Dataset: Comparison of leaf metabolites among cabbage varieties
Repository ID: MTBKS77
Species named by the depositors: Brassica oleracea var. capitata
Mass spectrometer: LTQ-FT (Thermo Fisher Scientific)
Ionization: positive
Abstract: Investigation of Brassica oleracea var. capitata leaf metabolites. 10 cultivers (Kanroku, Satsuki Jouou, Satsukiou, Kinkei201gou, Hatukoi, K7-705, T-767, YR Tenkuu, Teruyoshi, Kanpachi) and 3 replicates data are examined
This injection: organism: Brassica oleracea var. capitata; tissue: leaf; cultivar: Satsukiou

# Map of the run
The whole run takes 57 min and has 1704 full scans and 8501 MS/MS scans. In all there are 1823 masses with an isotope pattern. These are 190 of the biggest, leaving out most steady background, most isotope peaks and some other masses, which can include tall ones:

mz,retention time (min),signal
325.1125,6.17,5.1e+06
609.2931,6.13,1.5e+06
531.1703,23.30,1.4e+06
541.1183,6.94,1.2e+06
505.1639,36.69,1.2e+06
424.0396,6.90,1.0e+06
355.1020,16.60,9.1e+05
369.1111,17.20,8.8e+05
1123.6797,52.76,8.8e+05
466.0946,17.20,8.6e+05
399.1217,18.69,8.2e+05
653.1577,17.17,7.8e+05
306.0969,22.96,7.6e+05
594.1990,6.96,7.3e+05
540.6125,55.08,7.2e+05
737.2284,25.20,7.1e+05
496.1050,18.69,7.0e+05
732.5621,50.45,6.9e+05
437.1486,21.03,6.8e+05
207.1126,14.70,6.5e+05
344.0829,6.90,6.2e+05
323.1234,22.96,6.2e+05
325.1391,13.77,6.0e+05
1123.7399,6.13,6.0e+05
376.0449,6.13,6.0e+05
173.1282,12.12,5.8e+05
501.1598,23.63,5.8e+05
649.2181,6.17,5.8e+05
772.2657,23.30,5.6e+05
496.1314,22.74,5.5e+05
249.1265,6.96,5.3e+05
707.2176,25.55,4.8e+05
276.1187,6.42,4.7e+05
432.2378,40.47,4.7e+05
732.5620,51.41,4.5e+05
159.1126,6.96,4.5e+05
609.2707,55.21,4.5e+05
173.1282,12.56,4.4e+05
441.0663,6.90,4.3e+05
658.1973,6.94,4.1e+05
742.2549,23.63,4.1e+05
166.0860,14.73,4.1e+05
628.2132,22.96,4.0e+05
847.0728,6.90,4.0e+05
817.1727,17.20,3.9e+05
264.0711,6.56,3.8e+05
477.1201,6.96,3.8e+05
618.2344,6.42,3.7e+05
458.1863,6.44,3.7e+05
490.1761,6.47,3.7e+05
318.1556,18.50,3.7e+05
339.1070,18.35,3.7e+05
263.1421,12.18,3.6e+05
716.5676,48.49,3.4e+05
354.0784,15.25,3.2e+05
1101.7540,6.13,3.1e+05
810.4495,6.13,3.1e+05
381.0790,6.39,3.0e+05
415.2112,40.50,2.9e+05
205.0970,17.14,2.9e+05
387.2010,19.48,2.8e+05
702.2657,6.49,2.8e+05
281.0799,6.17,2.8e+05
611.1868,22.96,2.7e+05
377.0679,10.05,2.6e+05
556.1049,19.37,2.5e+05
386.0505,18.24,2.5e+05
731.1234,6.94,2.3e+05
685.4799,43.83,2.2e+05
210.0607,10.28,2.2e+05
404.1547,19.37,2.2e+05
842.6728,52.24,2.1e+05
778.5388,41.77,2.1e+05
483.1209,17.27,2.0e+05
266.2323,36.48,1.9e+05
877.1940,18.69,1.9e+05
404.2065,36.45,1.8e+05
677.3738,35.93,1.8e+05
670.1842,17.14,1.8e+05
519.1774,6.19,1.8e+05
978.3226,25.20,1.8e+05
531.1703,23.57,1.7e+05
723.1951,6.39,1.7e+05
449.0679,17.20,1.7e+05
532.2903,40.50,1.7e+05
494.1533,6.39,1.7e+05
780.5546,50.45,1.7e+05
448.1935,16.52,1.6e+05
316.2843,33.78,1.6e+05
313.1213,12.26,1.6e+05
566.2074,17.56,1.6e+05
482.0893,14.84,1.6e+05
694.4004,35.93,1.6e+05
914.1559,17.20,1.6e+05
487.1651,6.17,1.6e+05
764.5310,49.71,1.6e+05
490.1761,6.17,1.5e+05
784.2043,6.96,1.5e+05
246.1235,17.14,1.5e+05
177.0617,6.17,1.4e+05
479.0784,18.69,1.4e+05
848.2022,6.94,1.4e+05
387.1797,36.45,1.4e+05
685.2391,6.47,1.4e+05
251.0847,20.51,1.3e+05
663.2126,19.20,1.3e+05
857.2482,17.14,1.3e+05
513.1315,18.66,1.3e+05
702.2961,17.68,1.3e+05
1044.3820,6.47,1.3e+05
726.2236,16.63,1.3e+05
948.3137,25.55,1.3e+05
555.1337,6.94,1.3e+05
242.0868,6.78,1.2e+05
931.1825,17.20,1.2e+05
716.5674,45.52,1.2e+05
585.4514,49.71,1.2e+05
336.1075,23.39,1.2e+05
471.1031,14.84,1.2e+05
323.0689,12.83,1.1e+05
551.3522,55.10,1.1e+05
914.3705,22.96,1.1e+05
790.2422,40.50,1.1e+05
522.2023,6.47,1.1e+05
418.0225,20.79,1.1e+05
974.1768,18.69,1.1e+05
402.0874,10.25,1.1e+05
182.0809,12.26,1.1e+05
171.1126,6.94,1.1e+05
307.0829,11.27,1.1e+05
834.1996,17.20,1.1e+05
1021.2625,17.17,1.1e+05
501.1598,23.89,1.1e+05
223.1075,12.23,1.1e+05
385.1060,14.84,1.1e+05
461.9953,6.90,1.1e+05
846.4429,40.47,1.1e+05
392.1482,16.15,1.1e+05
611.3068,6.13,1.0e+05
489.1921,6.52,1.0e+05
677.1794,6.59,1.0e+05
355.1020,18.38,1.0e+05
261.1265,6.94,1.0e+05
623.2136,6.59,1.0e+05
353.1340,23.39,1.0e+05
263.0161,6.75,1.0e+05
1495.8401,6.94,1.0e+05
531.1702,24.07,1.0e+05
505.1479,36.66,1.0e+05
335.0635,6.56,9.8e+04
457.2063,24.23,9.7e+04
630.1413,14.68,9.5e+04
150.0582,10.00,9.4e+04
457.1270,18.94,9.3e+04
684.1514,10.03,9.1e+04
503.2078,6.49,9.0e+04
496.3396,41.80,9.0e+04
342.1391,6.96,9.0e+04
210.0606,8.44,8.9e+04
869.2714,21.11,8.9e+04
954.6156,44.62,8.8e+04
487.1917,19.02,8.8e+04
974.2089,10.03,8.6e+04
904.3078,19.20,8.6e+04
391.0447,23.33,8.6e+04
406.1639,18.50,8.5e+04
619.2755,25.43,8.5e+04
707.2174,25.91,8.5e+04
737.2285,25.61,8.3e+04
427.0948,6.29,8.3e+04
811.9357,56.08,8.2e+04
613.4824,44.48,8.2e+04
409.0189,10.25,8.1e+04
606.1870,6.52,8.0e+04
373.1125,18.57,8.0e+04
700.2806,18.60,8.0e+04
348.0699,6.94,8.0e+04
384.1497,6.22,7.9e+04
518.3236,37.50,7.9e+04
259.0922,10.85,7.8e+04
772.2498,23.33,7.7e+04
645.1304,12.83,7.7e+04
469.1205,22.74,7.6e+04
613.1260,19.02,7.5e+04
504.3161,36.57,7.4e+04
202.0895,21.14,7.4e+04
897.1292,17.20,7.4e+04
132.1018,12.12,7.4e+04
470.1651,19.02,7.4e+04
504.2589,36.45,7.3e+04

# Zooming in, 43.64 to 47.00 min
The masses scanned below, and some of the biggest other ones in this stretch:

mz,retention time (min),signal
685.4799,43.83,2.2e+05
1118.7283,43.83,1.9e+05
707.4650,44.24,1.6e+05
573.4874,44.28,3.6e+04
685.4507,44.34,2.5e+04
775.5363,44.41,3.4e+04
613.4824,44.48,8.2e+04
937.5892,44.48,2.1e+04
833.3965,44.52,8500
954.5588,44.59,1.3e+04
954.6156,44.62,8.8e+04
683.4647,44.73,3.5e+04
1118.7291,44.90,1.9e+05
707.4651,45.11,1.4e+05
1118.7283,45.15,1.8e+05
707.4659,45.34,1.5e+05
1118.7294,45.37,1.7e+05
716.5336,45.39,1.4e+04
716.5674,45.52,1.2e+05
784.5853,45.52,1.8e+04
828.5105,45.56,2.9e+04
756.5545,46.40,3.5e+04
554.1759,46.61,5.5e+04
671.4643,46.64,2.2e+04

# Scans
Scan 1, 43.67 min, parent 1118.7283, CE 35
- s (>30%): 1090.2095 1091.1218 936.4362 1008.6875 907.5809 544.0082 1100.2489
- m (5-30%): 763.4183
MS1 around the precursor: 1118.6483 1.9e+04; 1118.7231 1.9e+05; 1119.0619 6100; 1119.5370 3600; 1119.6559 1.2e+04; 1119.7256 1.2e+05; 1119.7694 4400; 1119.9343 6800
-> Ion formula probably C60H96N9O11+. This ion alone may not settle the call. Much of the strong signal is not assigned to this ion.

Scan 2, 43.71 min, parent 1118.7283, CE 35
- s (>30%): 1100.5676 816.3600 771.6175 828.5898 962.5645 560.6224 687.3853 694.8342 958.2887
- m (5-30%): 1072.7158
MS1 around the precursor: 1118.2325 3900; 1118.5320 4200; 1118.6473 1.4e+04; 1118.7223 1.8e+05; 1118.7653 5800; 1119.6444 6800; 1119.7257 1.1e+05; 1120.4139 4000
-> Ion formula probably C60H96N9O11+. This ion alone may not settle the call. Much of the strong signal is not assigned to this ion.

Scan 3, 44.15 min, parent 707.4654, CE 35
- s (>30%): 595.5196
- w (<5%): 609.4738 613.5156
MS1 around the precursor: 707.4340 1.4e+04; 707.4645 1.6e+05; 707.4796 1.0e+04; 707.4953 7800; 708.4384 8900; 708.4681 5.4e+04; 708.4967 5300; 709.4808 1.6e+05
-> Ion formula probably C38H69NaO8P+. This ion alone may not settle the call. Much of the strong signal is not assigned to this ion.

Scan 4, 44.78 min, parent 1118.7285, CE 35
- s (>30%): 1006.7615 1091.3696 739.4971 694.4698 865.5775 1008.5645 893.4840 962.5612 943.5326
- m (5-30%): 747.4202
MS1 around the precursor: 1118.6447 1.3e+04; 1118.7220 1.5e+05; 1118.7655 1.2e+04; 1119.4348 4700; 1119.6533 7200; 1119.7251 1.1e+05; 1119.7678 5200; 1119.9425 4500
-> Ion formula probably C60H96N9O11+. This ion alone may not settle the call. Estimated probability 0.65.
Fragment ions:
  893.4840 C45H65N8O11+
  962.5612 C51H76N7O11+

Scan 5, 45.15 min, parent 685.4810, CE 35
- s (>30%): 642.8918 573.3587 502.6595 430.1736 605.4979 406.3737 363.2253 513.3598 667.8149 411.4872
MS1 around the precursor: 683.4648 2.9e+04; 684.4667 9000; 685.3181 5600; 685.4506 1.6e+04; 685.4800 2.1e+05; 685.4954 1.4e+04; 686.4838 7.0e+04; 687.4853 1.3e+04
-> Ion formula probably C38H70O8P+. This scan alone may not settle the call. Much of the strong signal is not assigned to this ion.

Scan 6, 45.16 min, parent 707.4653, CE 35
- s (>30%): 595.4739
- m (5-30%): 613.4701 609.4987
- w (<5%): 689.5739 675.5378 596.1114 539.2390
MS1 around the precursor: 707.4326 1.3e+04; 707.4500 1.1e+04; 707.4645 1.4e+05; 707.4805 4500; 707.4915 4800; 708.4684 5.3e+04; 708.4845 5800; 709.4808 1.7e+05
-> Ion formula probably C38H69NaO8P+. This ion alone may not settle the call.

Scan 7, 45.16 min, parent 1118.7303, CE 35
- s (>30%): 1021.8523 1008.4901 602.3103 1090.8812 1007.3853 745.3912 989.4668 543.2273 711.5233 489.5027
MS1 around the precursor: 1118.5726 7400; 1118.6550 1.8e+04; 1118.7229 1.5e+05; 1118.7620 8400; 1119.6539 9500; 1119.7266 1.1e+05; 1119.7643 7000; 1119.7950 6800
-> Ion formula probably C60H96N9O11+. This ion alone may not settle the call. Much of the strong signal is not assigned to this ion.

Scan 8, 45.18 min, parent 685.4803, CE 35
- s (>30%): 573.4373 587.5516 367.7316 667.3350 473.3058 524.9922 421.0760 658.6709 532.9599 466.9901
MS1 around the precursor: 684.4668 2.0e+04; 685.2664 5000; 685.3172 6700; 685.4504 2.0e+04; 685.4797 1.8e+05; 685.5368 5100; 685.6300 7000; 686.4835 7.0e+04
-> Ion formula probably C38H70O8P+. This scan alone may not settle the call. Much of the strong signal is not assigned to this ion.

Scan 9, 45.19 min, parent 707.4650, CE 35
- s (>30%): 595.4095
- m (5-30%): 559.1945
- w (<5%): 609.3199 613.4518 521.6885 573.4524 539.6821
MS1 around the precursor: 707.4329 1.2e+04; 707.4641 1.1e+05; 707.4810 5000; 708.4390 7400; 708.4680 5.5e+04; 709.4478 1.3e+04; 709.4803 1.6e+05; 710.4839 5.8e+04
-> A weak lead: PA 35:3, C38H69O8P, [M+Na]+. This ion alone may not settle the call. Estimated probability 0.64.

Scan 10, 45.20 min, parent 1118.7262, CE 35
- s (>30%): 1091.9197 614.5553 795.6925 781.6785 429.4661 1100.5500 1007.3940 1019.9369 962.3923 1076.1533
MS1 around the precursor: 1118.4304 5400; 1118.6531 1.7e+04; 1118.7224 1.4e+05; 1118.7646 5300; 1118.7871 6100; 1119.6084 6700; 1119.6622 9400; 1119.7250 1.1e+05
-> Ion formula probably C60H96N9O11+. This ion alone may not settle the call. Much of the strong signal is not assigned to this ion.

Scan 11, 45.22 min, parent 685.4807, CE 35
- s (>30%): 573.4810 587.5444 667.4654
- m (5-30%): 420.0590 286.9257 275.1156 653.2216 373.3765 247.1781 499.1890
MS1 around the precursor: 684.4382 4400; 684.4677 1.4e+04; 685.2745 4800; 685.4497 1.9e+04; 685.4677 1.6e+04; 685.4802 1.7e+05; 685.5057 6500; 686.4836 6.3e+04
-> Ion formula probably C38H70O8P+. This scan alone may not settle the call. Much of the strong signal is not assigned to this ion.

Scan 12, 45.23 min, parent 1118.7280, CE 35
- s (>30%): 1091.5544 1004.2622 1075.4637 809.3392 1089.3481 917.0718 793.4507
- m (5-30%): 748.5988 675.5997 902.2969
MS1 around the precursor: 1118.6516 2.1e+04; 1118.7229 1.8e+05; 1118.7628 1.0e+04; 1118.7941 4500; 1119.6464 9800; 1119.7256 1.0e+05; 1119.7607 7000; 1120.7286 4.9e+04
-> Ion formula probably C60H96N9O11+. This ion alone may not settle the call. Much of the strong signal is not assigned to this ion.

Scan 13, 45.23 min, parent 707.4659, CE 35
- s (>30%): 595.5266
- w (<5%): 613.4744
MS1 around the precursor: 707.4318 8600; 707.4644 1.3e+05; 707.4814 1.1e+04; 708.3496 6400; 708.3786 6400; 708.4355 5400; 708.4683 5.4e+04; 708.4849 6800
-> Ion formula probably C38H69NaO8P+. This ion alone may not settle the call. Much of the strong signal is not assigned to this ion.

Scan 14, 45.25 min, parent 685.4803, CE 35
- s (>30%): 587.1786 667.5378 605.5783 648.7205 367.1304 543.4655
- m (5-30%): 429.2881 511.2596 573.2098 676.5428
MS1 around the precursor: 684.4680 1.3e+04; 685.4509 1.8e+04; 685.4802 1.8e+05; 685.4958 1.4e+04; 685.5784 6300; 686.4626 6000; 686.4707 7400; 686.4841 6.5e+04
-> Ion formula probably C38H70O8P+. This scan alone may not settle the call. Much of the strong signal is not assigned to this ion.

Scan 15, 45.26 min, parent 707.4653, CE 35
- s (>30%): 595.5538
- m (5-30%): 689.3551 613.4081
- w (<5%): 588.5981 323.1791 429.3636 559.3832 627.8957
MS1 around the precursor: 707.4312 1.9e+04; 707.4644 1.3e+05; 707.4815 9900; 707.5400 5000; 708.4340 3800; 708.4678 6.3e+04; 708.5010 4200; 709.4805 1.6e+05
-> Ion formula probably C38H69NaO8P+. This ion alone may not settle the call. Much of the strong signal is not assigned to this ion.

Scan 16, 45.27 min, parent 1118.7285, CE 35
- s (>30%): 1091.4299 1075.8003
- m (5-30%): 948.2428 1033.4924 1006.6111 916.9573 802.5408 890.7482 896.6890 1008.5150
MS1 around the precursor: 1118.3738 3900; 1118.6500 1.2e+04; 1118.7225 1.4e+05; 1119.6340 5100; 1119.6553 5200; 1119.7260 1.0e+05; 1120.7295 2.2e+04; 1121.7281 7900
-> Ion formula probably C60H96N9O11+. This ion alone may not settle the call. Much of the strong signal is not assigned to this ion.

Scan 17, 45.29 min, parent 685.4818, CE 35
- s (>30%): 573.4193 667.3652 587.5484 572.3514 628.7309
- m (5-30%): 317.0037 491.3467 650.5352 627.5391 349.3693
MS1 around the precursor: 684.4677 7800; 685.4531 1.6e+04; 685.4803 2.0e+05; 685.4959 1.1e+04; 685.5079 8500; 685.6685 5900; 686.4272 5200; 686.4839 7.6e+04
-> Ion formula probably C38H70O8P+. This scan alone may not settle the call. Much of the strong signal is not assigned to this ion.

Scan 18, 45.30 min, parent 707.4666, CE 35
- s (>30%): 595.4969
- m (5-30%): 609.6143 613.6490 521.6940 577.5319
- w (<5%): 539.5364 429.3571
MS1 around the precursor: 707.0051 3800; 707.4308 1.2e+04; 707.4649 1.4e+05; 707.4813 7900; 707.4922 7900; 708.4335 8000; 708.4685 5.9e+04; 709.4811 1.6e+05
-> Ion formula probably C38H69NaO8P+. This ion alone may not settle the call.

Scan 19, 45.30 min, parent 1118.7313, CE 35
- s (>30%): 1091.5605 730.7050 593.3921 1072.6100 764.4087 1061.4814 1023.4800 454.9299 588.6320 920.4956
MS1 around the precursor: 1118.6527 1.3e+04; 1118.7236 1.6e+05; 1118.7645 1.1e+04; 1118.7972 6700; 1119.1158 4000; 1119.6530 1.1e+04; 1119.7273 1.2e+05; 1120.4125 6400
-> Ion formula probably C60H96N9O11+. This ion alone may not settle the call. Much of the strong signal is not assigned to this ion.

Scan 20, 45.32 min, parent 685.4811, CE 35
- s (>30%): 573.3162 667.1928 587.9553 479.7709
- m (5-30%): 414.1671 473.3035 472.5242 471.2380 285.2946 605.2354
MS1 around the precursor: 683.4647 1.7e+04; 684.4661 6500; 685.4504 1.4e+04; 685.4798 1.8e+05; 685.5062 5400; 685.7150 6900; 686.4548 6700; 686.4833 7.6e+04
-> Ion formula probably C38H70O8P+. This scan alone may not settle the call. Much of the strong signal is not assigned to this ion.

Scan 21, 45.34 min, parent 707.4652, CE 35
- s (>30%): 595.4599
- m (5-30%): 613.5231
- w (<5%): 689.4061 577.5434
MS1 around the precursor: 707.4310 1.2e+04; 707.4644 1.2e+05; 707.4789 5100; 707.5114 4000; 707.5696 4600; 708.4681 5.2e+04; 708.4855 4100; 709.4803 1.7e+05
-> A weak lead: PA 35:3, C38H69O8P, [M+Na]+. This ion alone may not settle the call. Estimated probability 0.69.

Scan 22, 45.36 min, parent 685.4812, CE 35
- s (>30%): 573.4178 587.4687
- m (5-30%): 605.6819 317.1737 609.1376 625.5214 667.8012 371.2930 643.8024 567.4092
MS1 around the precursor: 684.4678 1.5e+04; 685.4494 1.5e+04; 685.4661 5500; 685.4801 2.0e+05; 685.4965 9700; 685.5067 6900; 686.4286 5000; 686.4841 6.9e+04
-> Ion formula probably C38H70O8P+. This scan alone may not settle the call.

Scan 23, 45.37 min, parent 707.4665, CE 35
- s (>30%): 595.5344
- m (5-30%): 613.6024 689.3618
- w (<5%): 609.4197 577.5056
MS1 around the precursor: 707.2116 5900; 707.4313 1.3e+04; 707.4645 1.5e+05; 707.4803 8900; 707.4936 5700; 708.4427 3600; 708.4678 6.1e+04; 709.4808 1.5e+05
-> Ion formula probably C38H69NaO8P+. This ion alone may not settle the call. Much of the strong signal is not assigned to this ion.

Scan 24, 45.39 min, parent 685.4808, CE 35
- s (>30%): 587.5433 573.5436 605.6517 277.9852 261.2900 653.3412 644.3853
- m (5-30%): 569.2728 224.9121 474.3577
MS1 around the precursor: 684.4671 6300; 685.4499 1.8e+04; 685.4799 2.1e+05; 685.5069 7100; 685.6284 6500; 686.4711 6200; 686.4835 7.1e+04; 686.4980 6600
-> Ion formula probably C38H70O8P+. This scan alone may not settle the call. Much of the strong signal is not assigned to this ion.

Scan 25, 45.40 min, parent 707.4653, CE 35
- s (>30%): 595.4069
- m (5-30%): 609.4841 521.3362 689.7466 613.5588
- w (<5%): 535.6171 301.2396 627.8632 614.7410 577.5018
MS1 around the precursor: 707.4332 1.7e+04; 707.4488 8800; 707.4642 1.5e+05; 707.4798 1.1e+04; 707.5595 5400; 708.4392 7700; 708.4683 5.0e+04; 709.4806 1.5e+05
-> A weak lead: PA 35:3, C38H69O8P, [M+Na]+. This ion alone may not settle the call. Estimated probability 0.62.
Fragment ions:
  301.2396 C17H33O4+
  609.4841 C38H66NaO4+ (loss of H3PO4)

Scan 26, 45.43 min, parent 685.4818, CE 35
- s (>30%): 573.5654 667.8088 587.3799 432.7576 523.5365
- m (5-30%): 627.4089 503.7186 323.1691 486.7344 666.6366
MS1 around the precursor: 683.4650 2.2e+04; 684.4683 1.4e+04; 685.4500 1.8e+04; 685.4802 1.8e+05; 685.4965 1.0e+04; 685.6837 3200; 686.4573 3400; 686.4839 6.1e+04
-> Ion formula probably C38H70O8P+. This scan alone may not settle the call. Much of the strong signal is not assigned to this ion.

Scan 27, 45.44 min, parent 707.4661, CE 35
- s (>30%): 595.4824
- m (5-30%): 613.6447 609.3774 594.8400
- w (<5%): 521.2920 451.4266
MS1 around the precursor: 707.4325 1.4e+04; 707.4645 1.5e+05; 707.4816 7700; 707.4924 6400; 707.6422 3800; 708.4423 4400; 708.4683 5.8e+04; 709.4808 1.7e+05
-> Ion formula probably C38H69NaO8P+. This ion alone may not settle the call.

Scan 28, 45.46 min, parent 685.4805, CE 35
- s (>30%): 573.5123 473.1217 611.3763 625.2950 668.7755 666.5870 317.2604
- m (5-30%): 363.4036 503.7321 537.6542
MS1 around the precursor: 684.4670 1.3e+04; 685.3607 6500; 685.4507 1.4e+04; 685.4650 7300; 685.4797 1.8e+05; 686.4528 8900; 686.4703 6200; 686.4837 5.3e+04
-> Ion formula probably C38H70O8P+. This scan alone may not settle the call. Much of the strong signal is not assigned to this ion.

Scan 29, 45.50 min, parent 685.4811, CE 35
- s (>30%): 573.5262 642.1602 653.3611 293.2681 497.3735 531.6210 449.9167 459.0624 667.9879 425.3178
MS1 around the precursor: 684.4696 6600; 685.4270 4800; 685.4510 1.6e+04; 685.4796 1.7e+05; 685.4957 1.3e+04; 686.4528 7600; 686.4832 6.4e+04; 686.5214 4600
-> Ion formula probably C38H70O8P+. This scan alone may not settle the call. Much of the strong signal is not assigned to this ion.

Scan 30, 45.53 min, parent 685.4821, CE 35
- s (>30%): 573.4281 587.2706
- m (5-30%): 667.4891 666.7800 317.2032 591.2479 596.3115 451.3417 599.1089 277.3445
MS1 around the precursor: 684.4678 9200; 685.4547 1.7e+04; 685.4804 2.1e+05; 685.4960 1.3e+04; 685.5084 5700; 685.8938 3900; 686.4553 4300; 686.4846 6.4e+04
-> Ion formula probably C38H70O8P+. This scan alone may not settle the call. Much of the strong signal is not assigned to this ion.

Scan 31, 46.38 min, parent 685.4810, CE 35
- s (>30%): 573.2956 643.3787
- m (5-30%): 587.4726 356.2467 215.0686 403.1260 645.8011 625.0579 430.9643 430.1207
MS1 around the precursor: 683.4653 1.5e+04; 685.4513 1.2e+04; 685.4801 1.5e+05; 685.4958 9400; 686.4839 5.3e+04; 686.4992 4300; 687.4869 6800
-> Ion formula probably C38H70O8P+. This scan alone may not settle the call. Much of the strong signal is not assigned to this ion.

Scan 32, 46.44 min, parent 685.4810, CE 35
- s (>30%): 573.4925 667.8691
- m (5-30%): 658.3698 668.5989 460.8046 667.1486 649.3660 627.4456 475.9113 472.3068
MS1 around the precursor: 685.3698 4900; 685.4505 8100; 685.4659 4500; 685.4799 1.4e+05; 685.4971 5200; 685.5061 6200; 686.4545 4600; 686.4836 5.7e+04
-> Ion formula probably C38H70O8P+. This scan alone may not settle the call. Much of the strong signal is not assigned to this ion.

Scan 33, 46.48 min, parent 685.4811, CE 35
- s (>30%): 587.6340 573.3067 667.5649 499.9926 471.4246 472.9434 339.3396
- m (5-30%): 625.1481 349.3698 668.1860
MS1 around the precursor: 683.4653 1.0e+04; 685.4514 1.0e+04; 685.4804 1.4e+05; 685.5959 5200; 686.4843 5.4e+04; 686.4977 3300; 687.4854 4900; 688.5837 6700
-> Ion formula probably C38H70O8P+. This scan alone may not settle the call. Much of the strong signal is not assigned to this ion.

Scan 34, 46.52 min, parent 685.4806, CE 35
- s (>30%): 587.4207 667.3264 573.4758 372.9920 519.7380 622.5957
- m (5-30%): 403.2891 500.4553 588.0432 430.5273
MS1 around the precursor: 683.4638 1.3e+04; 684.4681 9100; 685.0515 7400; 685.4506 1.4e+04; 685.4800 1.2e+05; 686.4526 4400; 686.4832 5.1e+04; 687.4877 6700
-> Ion formula probably C38H70O8P+. This scan alone may not settle the call.

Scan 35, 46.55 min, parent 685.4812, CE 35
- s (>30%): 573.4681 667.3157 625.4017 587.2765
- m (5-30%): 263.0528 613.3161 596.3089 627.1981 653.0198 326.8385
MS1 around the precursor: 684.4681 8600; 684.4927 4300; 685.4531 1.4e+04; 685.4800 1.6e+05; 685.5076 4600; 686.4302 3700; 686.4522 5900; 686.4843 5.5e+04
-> Ion formula probably C38H70O8P+. This scan alone may not settle the call. Much of the strong signal is not assigned to this ion.

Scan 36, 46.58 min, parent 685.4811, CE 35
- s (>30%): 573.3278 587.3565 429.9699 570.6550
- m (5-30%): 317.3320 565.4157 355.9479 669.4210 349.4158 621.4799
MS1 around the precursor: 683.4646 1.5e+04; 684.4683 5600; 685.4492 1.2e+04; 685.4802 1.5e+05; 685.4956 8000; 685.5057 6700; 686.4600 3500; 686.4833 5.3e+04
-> Ion formula probably C38H70O8P+. This scan alone may not settle the call. Much of the strong signal is not assigned to this ion.

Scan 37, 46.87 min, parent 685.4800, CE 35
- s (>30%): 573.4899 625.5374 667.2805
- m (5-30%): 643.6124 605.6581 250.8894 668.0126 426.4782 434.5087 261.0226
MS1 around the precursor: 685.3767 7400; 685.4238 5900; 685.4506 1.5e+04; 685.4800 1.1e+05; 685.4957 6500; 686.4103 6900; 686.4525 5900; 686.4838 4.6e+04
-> Ion formula probably C38H70O8P+. Much of the strong signal is not assigned to this ion.

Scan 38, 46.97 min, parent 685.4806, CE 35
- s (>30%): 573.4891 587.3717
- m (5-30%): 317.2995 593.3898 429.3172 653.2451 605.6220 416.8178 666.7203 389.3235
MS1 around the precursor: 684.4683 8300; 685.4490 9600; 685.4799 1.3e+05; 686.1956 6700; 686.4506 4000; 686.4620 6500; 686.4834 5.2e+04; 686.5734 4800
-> Ion formula probably C38H70O8P+. Estimated probability 0.55.
Fragment ions:
  389.3235 C22H45O5+
  573.4891 C37H65O4+
  587.3717 C31H56O8P+ (loss of C7H14)
Structure candidates for C38H69O8P [M+H]+, most likely first:
  0.13 CCCCCC=CCC=CCCCCCCCC(=O)OC(COC(=O)CCCCCCCC=CCCCCCC)COP(=O)(O)OC
  0.08 CCCCC=CCC=CCCCCCCCC(=O)OC(COC(=O)CCCCCCCC=CCCCCCCC)COP(=O)(O)OC
  0.05 CCCCCC=CCCCCCCCC(=O)OCC(COP(=O)(O)OC)OC(=O)CCCCCCCC=CCC=CCCCCCC
  0.05 CCCC=CCC=CCCCCCCCC(=O)OC(COC(=O)CCCCCCCC=CCCCCCCCC)COP(=O)(O)OC
  0.05 CCC=CCC=CCC=CCCCCCCCCCC(=O)OC(COC(=O)CCCCCCCCCCCCC)COP(=O)(O)OC
  0.64 something else

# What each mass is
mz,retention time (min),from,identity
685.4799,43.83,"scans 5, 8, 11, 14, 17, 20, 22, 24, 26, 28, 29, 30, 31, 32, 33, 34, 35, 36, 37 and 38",tentatively C38H70O8P+ (the spectrum may be mixed)
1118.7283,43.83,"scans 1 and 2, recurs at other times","tentatively C60H96N9O11+ (the spectrum may be mixed) (perhaps background, or a peak's tail)"
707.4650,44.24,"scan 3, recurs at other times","tentatively C38H69NaO8P+ (the spectrum may be mixed) (perhaps background, or a peak's tail)"
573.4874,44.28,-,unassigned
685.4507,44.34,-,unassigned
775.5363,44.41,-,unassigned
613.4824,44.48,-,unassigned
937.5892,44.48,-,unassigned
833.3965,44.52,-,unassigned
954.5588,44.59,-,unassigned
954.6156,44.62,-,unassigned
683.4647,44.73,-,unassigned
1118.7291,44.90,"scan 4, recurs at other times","tentatively C60H96N9O11+ (perhaps background, or a peak's tail)"
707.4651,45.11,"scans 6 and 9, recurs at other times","tentatively PA 35:3, C38H69O8P [M+Na]+ (perhaps background, or a peak's tail)"
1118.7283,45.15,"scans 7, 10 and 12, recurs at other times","tentatively C60H96N9O11+ (the spectrum may be mixed) (perhaps background, or a peak's tail)"
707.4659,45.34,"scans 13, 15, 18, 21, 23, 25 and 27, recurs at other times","tentatively PA 35:3, C38H69O8P [M+Na]+ (perhaps background, or a peak's tail)"
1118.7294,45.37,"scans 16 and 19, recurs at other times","tentatively C60H96N9O11+ (the spectrum may be mixed) (perhaps background, or a peak's tail)"
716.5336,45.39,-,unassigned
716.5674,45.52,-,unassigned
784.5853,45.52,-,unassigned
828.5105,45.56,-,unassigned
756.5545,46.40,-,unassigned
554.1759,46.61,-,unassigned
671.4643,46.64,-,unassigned